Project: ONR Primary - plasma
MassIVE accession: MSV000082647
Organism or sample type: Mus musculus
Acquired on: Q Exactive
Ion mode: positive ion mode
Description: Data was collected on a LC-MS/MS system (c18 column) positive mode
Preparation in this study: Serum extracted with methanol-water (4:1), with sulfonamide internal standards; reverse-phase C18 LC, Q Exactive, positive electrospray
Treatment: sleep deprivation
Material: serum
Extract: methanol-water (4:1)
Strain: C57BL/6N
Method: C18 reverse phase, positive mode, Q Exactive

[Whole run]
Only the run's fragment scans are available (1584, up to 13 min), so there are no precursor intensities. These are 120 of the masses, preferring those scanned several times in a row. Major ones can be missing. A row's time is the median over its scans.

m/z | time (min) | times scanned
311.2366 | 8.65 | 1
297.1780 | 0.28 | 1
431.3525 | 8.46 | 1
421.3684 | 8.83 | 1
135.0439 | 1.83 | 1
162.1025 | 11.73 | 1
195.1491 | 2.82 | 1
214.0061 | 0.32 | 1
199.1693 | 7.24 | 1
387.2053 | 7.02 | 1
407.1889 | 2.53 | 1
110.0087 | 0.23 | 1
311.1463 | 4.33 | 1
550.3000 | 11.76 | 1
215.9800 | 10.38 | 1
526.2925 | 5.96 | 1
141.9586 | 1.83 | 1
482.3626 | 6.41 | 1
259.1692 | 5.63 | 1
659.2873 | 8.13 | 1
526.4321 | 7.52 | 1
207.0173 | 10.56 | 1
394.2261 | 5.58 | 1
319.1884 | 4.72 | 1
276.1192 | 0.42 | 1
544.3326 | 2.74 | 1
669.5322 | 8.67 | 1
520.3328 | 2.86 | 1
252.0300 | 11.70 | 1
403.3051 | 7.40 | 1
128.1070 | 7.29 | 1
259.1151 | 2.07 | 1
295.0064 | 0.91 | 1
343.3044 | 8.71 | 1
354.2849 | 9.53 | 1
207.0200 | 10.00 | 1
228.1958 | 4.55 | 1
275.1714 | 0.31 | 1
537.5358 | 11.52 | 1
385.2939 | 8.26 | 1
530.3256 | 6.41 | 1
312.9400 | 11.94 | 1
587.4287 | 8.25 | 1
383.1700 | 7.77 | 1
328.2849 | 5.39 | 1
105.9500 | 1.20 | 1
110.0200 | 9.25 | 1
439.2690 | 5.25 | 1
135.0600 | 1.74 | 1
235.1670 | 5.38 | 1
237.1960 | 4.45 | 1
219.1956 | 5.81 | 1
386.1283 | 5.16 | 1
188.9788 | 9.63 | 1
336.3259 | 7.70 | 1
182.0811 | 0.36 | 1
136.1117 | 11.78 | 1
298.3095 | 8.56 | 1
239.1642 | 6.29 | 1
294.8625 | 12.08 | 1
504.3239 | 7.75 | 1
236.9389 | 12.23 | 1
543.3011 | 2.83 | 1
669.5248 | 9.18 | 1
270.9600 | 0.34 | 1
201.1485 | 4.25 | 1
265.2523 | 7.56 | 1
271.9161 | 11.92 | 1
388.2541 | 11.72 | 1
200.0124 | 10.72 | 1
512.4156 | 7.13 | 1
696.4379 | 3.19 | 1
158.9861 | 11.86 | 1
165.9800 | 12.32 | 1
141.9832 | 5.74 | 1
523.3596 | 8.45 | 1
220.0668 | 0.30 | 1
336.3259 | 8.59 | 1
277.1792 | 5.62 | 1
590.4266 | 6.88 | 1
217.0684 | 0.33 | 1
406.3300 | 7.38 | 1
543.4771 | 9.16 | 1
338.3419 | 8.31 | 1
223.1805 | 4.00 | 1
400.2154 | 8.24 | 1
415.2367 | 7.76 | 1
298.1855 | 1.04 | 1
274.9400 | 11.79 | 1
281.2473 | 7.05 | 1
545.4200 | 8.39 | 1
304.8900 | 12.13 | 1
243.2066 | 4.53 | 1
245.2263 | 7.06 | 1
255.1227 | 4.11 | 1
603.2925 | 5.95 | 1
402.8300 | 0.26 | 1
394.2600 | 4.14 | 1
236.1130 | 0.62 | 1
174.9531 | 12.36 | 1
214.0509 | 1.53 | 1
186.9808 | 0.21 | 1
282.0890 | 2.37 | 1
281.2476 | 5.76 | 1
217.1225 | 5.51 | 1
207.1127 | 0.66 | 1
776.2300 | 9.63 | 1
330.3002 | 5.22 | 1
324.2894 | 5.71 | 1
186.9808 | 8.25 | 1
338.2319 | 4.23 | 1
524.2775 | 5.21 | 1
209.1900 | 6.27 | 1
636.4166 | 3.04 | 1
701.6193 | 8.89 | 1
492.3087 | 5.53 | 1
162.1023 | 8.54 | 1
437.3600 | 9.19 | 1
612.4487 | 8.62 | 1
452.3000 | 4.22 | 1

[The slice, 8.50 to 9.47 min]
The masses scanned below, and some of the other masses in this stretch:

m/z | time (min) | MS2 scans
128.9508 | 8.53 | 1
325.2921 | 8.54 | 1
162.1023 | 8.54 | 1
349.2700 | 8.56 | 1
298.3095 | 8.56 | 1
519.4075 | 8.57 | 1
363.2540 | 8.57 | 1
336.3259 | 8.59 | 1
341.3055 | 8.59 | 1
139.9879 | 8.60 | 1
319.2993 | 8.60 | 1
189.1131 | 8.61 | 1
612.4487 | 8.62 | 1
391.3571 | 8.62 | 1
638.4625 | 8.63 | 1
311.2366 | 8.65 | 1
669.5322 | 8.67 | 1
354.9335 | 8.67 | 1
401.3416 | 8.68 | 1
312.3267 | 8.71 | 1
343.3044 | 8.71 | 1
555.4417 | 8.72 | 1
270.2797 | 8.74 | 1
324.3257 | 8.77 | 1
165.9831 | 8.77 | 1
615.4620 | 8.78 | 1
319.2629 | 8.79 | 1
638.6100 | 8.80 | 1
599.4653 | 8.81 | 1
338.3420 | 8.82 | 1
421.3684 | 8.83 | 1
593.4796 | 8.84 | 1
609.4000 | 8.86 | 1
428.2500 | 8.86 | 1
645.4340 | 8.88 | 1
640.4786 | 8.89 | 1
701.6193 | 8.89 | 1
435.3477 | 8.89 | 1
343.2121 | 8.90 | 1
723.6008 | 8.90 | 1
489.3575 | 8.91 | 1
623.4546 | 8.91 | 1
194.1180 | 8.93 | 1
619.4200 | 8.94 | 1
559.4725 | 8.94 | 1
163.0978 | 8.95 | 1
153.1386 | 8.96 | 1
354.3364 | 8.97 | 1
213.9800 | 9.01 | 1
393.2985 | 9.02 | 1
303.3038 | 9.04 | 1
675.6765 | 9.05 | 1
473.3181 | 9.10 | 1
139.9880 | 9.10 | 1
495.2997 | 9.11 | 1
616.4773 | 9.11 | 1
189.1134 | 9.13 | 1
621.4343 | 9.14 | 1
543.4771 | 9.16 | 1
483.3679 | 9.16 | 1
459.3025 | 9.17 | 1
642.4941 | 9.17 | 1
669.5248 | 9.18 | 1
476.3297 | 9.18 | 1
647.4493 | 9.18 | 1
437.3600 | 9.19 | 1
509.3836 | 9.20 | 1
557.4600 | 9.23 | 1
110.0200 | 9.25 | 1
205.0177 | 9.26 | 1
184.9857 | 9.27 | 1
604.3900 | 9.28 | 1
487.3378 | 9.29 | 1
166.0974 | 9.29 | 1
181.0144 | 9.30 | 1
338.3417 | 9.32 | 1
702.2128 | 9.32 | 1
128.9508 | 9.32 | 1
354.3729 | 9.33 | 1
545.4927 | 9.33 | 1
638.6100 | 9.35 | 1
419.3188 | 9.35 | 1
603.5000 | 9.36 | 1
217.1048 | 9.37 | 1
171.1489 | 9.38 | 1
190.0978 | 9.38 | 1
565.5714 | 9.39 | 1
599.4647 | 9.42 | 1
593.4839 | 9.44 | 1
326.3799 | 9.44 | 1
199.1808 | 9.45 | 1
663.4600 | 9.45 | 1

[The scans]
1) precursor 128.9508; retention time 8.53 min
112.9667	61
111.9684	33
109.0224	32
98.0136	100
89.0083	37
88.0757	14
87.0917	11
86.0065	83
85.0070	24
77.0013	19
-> No formula scored well. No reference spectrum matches.

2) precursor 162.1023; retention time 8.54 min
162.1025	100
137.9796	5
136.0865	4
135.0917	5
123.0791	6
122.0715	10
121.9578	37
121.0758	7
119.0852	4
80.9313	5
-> Ion formula probably C9H12N3+.

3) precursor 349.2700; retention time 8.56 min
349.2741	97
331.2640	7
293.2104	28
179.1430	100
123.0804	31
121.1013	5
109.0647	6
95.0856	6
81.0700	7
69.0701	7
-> Low-mass fragments fit 123.0804 C8H11O+, 109.0647 C7H9O+, 95.0856 C7H11+, 81.0700 C6H9+, 69.0701 C5H9+. No formula scored well. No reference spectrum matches.

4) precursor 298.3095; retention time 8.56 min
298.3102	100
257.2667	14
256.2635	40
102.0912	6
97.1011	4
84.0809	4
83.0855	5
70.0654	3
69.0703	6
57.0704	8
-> Likely formula C19H39NO ([M+H]+, ion C19H40NO+). Estimated probability 0.87.
Peaks:
m/z 57.0704 C4H9+
m/z 69.0703 C5H9+
m/z 70.0654 C4H8N+
m/z 83.0855 C6H11+
m/z 84.0809 C5H10N+
m/z 97.1011 C7H13+
m/z 102.0912 C5H12NO+
m/z 256.2635 C16H34NO+ (loss of C3H6)
m/z 298.3102 C19H40NO+ (precursor)

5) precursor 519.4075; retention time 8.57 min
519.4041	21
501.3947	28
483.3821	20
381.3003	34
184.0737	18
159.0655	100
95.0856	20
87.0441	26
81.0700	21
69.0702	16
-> Low-mass fragments fit 159.0655 C7H11O4+, 95.0856 C7H11+, 87.0441 C4H7O2+, 81.0700 C6H9+, 69.0702 C5H9+. No formula scored well. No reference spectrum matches.

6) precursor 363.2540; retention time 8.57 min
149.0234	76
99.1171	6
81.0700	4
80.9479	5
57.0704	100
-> [M+H]+ of C22H34O4; a weak lead is Diheptyl phthalate, CCCCCCCOC(=O)c1ccccc1C(=O)OCCCCCCC or something close to it. Estimated probability 0.64. Likely class: Benzene and substituted derivatives.
Peaks:
m/z 57.0704 C4H9+
m/z 81.0700 C6H9+
m/z 99.1171 C7H15+
m/z 149.0234 C8H5O3+

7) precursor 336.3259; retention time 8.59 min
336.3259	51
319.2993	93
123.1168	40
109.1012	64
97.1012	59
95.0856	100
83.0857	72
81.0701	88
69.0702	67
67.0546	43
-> Likely formula C22H41NO ([M+H]+, ion C22H42NO+). Estimated probability 0.94.
Peaks:
m/z 67.0546 C5H7+
m/z 69.0702 C5H9+
m/z 81.0701 C6H9+
m/z 83.0857 C6H11+
m/z 95.0856 C7H11+
m/z 97.1012 C7H13+
m/z 109.1012 C8H13+
m/z 123.1168 C9H15+
m/z 319.2993 C22H39O+ (loss of NH3)
m/z 336.3259 C22H42NO+ (precursor)

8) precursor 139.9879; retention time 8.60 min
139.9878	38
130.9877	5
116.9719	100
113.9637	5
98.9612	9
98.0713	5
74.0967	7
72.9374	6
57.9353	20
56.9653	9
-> Likely nickel adduct ion: NiC4H6N2+. Estimated probability 0.60.

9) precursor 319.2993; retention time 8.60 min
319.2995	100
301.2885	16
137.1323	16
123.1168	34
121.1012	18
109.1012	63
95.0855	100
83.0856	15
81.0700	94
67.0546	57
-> Appears at about the same time as scan 7, and together they fit one molecule, C22H41NO, as [M+H]+ there and [M+H-NH3]+ here. The ion is then C22H39O+.
Peaks:
m/z 67.0546 C5H7+
m/z 81.0700 C6H9+
m/z 83.0856 C6H11+
m/z 95.0855 C7H11+
m/z 109.1012 C8H13+
m/z 121.1012 C9H13+
m/z 123.1168 C9H15+
m/z 137.1323 C10H17+
m/z 301.2885 C22H37+ (loss of H2O)
m/z 319.2995 C22H39O+ (precursor)

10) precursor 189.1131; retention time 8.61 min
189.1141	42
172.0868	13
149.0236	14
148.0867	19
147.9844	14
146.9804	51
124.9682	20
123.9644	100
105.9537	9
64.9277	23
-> Ion formula probably C10H13N4+. Possibly formed in the source. Much of the strong signal is not assigned to this ion.

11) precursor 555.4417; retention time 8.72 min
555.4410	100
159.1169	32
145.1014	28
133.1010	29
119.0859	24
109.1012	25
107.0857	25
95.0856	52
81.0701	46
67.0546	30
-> Composition C36H59O4+; not identified further. Estimated probability 0.97.
Peaks:
m/z 67.0546 C5H7+
m/z 81.0701 C6H9+
m/z 95.0856 C7H11+
m/z 107.0857 C8H11+
m/z 109.1012 C8H13+
m/z 119.0859 C9H11+
m/z 133.1010 C10H13+
m/z 145.1014 C11H13+
m/z 159.1169 C12H15+
m/z 555.4410 C36H59O4+ (precursor)

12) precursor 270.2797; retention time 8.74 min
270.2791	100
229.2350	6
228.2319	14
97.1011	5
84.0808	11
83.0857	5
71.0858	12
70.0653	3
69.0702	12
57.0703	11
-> Likely formula C17H35NO ([M+H]+, ion C17H36NO+). Estimated probability 0.94.
Peaks:
m/z 57.0703 C4H9+
m/z 69.0702 C5H9+
m/z 70.0653 C4H8N+
m/z 71.0858 C5H11+
m/z 83.0857 C6H11+
m/z 84.0808 C5H10N+
m/z 97.1011 C7H13+
m/z 228.2319 C14H30NO+ (loss of C3H6)
m/z 270.2791 C17H36NO+ (precursor)

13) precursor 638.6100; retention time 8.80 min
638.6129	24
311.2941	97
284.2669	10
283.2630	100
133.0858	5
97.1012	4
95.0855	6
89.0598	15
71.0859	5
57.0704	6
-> Composition C40H80NO4+; not identified further. Estimated probability 0.95.
Peaks:
m/z 57.0704 C4H9+
m/z 71.0859 C5H11+
m/z 95.0855 C7H11+
m/z 97.1012 C7H13+
m/z 283.2630 C18H35O2+
m/z 311.2941 C20H39O2+
m/z 638.6129 C40H80NO4+ (precursor)

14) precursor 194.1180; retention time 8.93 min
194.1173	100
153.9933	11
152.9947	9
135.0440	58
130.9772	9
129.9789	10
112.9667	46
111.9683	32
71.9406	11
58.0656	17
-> Likely formula C11H16NO2 ([M]+, ion C11H16NO2+).

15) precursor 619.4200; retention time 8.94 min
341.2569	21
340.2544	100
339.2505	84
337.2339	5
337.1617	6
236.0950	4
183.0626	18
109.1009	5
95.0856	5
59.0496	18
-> Ion formula probably C34H60NaO8+. Another ion of the same compound would help confirm this.

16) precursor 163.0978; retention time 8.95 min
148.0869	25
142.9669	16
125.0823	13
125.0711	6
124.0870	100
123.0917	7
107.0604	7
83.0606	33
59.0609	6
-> Likely formula C8H10N4 ([M+H]+, ion C8H11N4+). Estimated probability 0.72.
Peaks:
m/z 59.0609 C2H7N2+
m/z 83.0606 C4H7N2+ (loss of C4H4N2)
m/z 107.0604 C6H7N2+ (loss of C2H4N2)
m/z 123.0917 C7H11N2+ (loss of CN2)
m/z 124.0870 C6H10N3+ (loss of C2HN)
m/z 125.0823 C5H9N4+ (loss of C3H2)

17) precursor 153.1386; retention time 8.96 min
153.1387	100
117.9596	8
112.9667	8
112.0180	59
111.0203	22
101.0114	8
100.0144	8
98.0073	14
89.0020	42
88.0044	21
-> Ion formula probably C9H17N2+. The call may need more than this one scan. Much of the strong signal is not assigned to this ion.

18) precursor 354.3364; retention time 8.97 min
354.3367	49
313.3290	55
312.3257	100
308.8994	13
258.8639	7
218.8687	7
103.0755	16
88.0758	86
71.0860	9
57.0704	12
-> Likely formula C22H43NO2 ([M+H]+, ion C22H44NO2+). Estimated probability 0.71.
Peaks:
m/z 57.0704 C4H9+
m/z 71.0860 C5H11+
m/z 88.0758 C4H10NO+
m/z 103.0755 C5H11O2+
m/z 312.3257 C20H42NO+ (loss of C2H2O)
m/z 354.3367 C22H44NO2+ (precursor)

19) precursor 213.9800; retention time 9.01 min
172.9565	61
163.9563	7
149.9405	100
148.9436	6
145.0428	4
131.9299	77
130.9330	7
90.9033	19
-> Likely inorganic or metal-containing ion. Estimated probability 0.80.

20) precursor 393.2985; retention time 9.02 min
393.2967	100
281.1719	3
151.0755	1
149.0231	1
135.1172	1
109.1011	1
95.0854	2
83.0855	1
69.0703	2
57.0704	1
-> Low-mass fragments fit 135.1172 C10H15+, 109.1011 C8H13+, 95.0854 C7H11+, 83.0855 C6H11+, 69.0703 C5H9+, 57.0704 C4H9+. No formula scored well. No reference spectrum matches.

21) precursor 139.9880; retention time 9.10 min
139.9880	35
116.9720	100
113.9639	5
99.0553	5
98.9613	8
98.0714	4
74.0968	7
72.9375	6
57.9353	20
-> Likely nickel adduct ion: NiC4H6N2+. Estimated probability 0.60.

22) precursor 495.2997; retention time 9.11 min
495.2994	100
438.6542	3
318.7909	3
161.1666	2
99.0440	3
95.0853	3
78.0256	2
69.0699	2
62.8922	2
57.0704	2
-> Composition C29H45NaO3P+; not identified further. Another ion of the same compound would help confirm this.

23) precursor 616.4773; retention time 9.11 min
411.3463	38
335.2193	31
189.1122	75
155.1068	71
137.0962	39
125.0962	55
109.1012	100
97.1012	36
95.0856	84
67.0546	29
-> Ion formula probably C34H66NO8+.
Peaks:
m/z 67.0546 C5H7+
m/z 95.0856 C7H11+
m/z 97.1012 C7H13+
m/z 109.1012 C8H13+
m/z 125.0962 C8H13O+
m/z 137.0962 C9H13O+
m/z 155.1068 C9H15O2+
m/z 189.1122 C9H17O4+
m/z 411.3463 C25H47O4+

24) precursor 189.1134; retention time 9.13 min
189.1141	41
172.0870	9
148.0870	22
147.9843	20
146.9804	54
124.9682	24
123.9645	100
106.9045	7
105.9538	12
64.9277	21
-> Composition C10H13N4+; not identified further. This scan alone may not settle the call. Much of the strong signal is not assigned to this ion.

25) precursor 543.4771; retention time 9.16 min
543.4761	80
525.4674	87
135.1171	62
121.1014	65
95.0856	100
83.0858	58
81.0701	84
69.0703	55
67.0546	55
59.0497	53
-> A weak lead: FA 36:5;O, C36H62O3, [M+H]+. Estimated probability 0.60.
Peaks:
m/z 59.0497 C3H7O+
m/z 67.0546 C5H7+
m/z 69.0703 C5H9+
m/z 81.0701 C6H9+
m/z 83.0858 C6H11+
m/z 95.0856 C7H11+
m/z 121.1014 C9H13+
m/z 135.1171 C10H15+
m/z 525.4674 C36H61O2+ (loss of H2O)
m/z 543.4761 C36H63O3+ (precursor)

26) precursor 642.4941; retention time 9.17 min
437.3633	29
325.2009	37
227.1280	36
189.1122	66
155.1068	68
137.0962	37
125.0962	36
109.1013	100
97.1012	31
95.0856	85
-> Likely formula C36H64O8 ([M+NH4]+, ion C36H68NO8+). Estimated probability 0.88.
Peaks:
m/z 95.0856 C7H11+
m/z 97.1012 C7H13+
m/z 109.1013 C8H13+
m/z 125.0962 C8H13O+
m/z 137.0962 C9H13O+
m/z 155.1068 C9H15O2+
m/z 189.1122 C9H17O4+
m/z 227.1280 C12H19O4+
m/z 325.2009 C18H29O5+
m/z 437.3633 C27H49O4+

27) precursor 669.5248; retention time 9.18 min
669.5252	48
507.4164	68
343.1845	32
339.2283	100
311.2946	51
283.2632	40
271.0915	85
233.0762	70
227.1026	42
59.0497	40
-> Low-mass fragments fit 59.0497 C3H7O+. No formula scored well. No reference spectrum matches.

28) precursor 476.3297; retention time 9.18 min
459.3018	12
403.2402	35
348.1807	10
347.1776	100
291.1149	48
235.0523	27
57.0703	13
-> [M+NH4]+ of C28H43O3P; best candidate, uncertain: bis(2,4-ditert-butylphenyl) hydrogen phosphite, CC(C)(C)c1ccc(OP(O)Oc2ccc(C(C)(C)C)cc2C(C)(C)C)c(C(C)(C)C)c1. Estimated probability 0.59. Likely class: Benzene and substituted derivatives.
Chance of each structure for C28H43O3P [M+NH4]+:
bis(2,4-ditert-butylphenyl) hydrogen phosphite, CC(C)(C)c1ccc(OP(O)Oc2ccc(C(C)(C)C)cc2C(C)(C)C)c(C(C)(C)C)c1, p=0.59
something else, p=0.41
Peaks:
m/z 57.0703 C4H9+
m/z 235.0523 C12H12O3P+
m/z 291.1149 C16H20O3P+
m/z 347.1776 C20H28O3P+
m/z 403.2402 C24H36O3P+ (loss of C4H11N)
m/z 459.3018 C28H44O3P+ (loss of NH3)

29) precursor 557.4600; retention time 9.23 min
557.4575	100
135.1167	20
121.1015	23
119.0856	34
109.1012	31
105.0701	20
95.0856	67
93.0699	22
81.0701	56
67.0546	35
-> C33H65O4S+ fits the precursor's mass; [M+H]+ of C33H64O4S. Structure not assigned.
Peaks:
m/z 67.0546 C5H7+
m/z 81.0701 C6H9+
m/z 93.0699 C7H9+
m/z 95.0856 C7H11+
m/z 105.0701 C8H9+
m/z 109.1012 C8H13+
m/z 119.0856 C9H11+
m/z 121.1015 C9H13+
m/z 135.1167 C10H15+
m/z 557.4575 C33H65O4S+ (precursor)

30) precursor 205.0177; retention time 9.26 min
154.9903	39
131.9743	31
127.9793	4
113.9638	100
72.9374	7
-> Likely iron adduct ion: FeC7H9N4+. Estimated probability 0.87.

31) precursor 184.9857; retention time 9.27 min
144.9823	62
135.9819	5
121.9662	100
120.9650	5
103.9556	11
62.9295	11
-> Likely inorganic or metal-containing ion. Estimated probability 0.80.

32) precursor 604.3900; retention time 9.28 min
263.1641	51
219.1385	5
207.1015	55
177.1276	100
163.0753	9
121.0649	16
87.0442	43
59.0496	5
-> Tentative formulas, best first: C27H58NO13+, score 0.77. The first would be C27H54O13 as [M+NH4]+. Under C27H58NO13+: fragments: 263.1641 C16H23O3+, 219.1385 C14H19O2+, 207.1015 C12H15O3+, 177.1276 C12H17O+, 163.0753 C10H11O2+, 121.0649 C8H9O+, 87.0442 C4H7O2+, 59.0496 C3H7O+. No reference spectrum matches.

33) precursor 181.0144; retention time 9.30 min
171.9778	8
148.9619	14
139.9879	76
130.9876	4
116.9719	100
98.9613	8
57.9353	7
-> Likely inorganic or metal-containing ion. Estimated probability 0.80.

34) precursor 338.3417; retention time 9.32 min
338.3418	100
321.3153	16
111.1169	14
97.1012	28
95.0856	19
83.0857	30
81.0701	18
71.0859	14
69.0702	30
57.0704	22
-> Likely formula C22H43NO ([M+H]+, ion C22H44NO+). Estimated probability 0.95.
Peaks:
m/z 57.0704 C4H9+
m/z 69.0702 C5H9+
m/z 71.0859 C5H11+
m/z 81.0701 C6H9+
m/z 83.0857 C6H11+
m/z 95.0856 C7H11+
m/z 97.1012 C7H13+
m/z 111.1169 C8H15+
m/z 321.3153 C22H41O+ (loss of NH3)
m/z 338.3418 C22H44NO+ (precursor)

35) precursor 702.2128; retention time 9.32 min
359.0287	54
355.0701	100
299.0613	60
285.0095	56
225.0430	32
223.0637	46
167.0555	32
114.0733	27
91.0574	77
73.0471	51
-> Likely siloxane background ion. Estimated probability 0.95.

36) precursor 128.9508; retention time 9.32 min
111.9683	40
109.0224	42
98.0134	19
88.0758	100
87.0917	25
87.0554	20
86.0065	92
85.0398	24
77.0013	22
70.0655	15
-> No formula scored well. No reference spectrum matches.

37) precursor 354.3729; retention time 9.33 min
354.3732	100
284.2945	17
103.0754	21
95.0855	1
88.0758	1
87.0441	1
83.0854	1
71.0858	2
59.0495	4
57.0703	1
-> Composition C23H48NO+; not identified further. Estimated probability 0.98.
Peaks:
m/z 57.0703 C4H9+
m/z 59.0495 C3H7O+
m/z 71.0858 C5H11+
m/z 83.0854 C6H11+
m/z 88.0758 C4H10NO+
m/z 95.0855 C7H11+
m/z 284.2945 C18H38NO+ (loss of C5H10)
m/z 354.3732 C23H48NO+ (precursor)

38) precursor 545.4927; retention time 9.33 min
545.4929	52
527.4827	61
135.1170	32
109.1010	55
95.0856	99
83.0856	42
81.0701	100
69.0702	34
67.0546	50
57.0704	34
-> A weak lead: FA 36:3;O2, C36H66O4, [M+H-H2O]+. Estimated probability 0.58.
Peaks:
m/z 57.0704 C4H9+
m/z 67.0546 C5H7+
m/z 69.0702 C5H9+
m/z 81.0701 C6H9+
m/z 83.0856 C6H11+
m/z 95.0856 C7H11+
m/z 109.1010 C8H13+
m/z 135.1170 C10H15+
m/z 527.4827 C36H63O2+ (loss of H2O)
m/z 545.4929 C36H65O3+ (precursor)

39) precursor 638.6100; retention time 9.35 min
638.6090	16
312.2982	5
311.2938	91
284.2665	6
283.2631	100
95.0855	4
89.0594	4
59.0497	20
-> Composition C40H80NO4+; not identified further. Estimated probability 0.95.
Peaks:
m/z 59.0497 C3H7O+
m/z 95.0855 C7H11+
m/z 283.2631 C18H35O2+
m/z 311.2938 C20H39O2+
m/z 638.6090 C40H80NO4+ (precursor)

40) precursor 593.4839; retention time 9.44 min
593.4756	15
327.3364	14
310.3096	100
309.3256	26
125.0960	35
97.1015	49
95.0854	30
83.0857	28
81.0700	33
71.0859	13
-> Low-mass fragments fit 125.0960 C8H13O+, 97.1015 C7H13+, 95.0854 C7H11+, 83.0857 C6H11+, 81.0700 C6H9+, 71.0859 C5H11+. No formula scored well. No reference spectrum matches.

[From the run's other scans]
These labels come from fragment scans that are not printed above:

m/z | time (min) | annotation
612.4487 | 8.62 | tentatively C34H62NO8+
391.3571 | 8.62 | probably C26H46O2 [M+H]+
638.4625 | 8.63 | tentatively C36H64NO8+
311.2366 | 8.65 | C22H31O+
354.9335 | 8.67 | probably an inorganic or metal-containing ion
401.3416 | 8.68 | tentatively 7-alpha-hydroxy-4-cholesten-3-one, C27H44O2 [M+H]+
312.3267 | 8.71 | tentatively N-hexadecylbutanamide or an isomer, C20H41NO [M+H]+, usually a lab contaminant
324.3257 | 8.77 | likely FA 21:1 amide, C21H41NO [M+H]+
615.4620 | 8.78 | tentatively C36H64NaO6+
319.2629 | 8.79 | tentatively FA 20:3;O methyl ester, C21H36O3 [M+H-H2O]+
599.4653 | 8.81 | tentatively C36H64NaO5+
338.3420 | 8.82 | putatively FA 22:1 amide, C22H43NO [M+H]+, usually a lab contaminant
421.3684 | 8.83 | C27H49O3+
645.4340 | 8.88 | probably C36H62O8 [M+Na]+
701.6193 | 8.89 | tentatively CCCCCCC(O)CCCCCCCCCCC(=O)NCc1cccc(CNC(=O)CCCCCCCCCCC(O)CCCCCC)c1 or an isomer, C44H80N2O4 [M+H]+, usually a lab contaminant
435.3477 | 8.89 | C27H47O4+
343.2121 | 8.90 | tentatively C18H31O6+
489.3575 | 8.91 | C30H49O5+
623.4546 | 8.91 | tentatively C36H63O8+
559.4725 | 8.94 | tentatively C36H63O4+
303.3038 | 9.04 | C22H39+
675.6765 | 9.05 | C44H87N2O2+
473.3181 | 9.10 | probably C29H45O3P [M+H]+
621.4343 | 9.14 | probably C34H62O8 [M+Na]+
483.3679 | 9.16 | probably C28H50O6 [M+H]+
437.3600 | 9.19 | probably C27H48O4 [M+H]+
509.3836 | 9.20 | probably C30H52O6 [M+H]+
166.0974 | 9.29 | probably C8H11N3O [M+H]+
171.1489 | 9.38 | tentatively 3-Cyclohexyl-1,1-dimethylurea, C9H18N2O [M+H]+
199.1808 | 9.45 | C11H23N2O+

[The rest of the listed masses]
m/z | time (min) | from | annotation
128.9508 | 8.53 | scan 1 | no label
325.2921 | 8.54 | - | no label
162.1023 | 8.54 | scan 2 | tentatively C9H12N3+
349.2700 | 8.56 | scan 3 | no label
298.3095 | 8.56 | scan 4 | probably C19H39NO [M+H]+
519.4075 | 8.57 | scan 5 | no label
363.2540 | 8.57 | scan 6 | tentatively Diheptyl phthalate or an isomer, C22H34O4 [M+H]+, usually a lab contaminant
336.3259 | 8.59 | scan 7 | probably C22H41NO [M+H]+
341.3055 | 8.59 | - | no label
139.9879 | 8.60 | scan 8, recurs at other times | probably a nickel adduct ion (perhaps background, or a peak's tail)
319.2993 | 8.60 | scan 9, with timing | probably [M+H-NH3]+ of the molecule that gives 336.3259 (C22H41NO)
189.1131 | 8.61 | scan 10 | tentatively C10H13N4+ (the spectrum may be mixed)
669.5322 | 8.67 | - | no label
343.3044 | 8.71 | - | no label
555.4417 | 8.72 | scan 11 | C36H59O4+
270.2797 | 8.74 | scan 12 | probably C17H35NO [M+H]+
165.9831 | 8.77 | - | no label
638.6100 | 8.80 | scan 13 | C40H80NO4+
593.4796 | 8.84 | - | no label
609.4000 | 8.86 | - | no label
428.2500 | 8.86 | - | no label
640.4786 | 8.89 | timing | probably [M+NH4]+ of the molecule that gives 645.4340 (C36H62O8)
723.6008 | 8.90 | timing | probably [M+Na]+ of the molecule that gives 701.6193 (C44H80N2O4), usually a lab contaminant
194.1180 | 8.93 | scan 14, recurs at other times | probably C11H16NO2 [M]+ (perhaps background, or a peak's tail)
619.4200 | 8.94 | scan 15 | tentatively C34H60NaO8+
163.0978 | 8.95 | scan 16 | probably C8H10N4 [M+H]+
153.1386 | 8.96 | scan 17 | tentatively C9H17N2+ (the spectrum may be mixed)
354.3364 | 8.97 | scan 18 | probably C22H43NO2 [M+H]+
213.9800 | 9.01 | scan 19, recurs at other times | probably an inorganic or metal-containing ion (perhaps background, or a peak's tail)
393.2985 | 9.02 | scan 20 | no label
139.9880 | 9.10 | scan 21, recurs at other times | probably a nickel adduct ion (perhaps background, or a peak's tail)
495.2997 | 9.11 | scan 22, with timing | probably [M+Na]+ of the molecule that gives 473.3181 (C29H45O3P)
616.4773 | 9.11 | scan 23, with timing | probably [M+NH4]+ of the molecule that gives 621.4343 (C34H62O8)
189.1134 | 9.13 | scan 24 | probably C10H13N4+ (the spectrum may be mixed)
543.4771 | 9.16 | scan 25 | tentatively FA 36:5;O, C36H62O3 [M+H]+
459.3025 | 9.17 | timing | probably [M+H]+ of the molecule that gives 476.3297 (C28H43O3P), usually a lab contaminant
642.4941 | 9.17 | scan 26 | probably C36H64O8 [M+NH4]+
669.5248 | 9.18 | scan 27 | no label
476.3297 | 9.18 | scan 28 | tentatively bis(2,4-ditert-butylphenyl) hydrogen phosphite, C28H43O3P [M+NH4]+, usually a lab contaminant
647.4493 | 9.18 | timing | probably [M+Na]+ of the molecule that gives 642.4941 (C36H64O8)
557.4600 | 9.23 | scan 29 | probably C33H64O4S [M+H]+
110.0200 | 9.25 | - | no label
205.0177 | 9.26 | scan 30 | probably an iron adduct ion
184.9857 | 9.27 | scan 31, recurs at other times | probably an inorganic or metal-containing ion (perhaps background, or a peak's tail)
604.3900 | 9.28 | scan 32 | no label
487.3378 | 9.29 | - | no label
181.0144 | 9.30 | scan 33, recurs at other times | probably an inorganic or metal-containing ion (perhaps background, or a peak's tail)
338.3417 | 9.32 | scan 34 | probably C22H43NO [M+H]+
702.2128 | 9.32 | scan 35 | probably a siloxane background ion
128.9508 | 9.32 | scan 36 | no label
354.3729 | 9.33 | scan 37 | C23H48NO+
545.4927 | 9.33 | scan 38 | tentatively FA 36:3;O2, C36H66O4 [M+H-H2O]+
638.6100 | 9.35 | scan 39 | C40H80NO4+
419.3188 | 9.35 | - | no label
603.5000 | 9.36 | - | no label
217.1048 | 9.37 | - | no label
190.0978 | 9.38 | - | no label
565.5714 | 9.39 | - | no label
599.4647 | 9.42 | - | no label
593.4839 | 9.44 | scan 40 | no label
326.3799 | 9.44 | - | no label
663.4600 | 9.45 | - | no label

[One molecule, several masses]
- At 8.59 min, 2 masses probably come from one molecule, C22H41NO: 336.3259 [M+H]+ and 319.2993 [M+H-NH3]+.
- At 8.88 min, 2 masses probably come from one molecule, C36H62O8: 645.4340 [M+Na]+ and 640.4786 [M+NH4]+.
- At 8.89 min, 2 masses probably come from one molecule, tentatively CCCCCCC(O)CCCCCCCCCCC(=O)NCc1cccc(CNC(=O)CCCCCCCCCCC(O)CCCCCC)c1 or an isomer (C44H80N2O4), usually a lab contaminant: 701.6193 [M+H]+ and 723.6008 [M+Na]+.
- At 9.10 min, 2 masses probably come from one molecule, C29H45O3P: 473.3181 [M+H]+ and 495.2997 [M+Na]+.
- At 9.14 min, 2 masses probably come from one molecule, C34H62O8: 621.4343 [M+Na]+ and 616.4773 [M+NH4]+.
- At 9.17 min, 2 masses probably come from one molecule, C36H64O8: 642.4941 [M+NH4]+ and 647.4493 [M+Na]+.
- At 9.18 min, 2 masses probably come from one molecule, tentatively bis(2,4-ditert-butylphenyl) hydrogen phosphite (C28H43O3P), usually a lab contaminant: 476.3297 [M+NH4]+ and 459.3025 [M+H]+.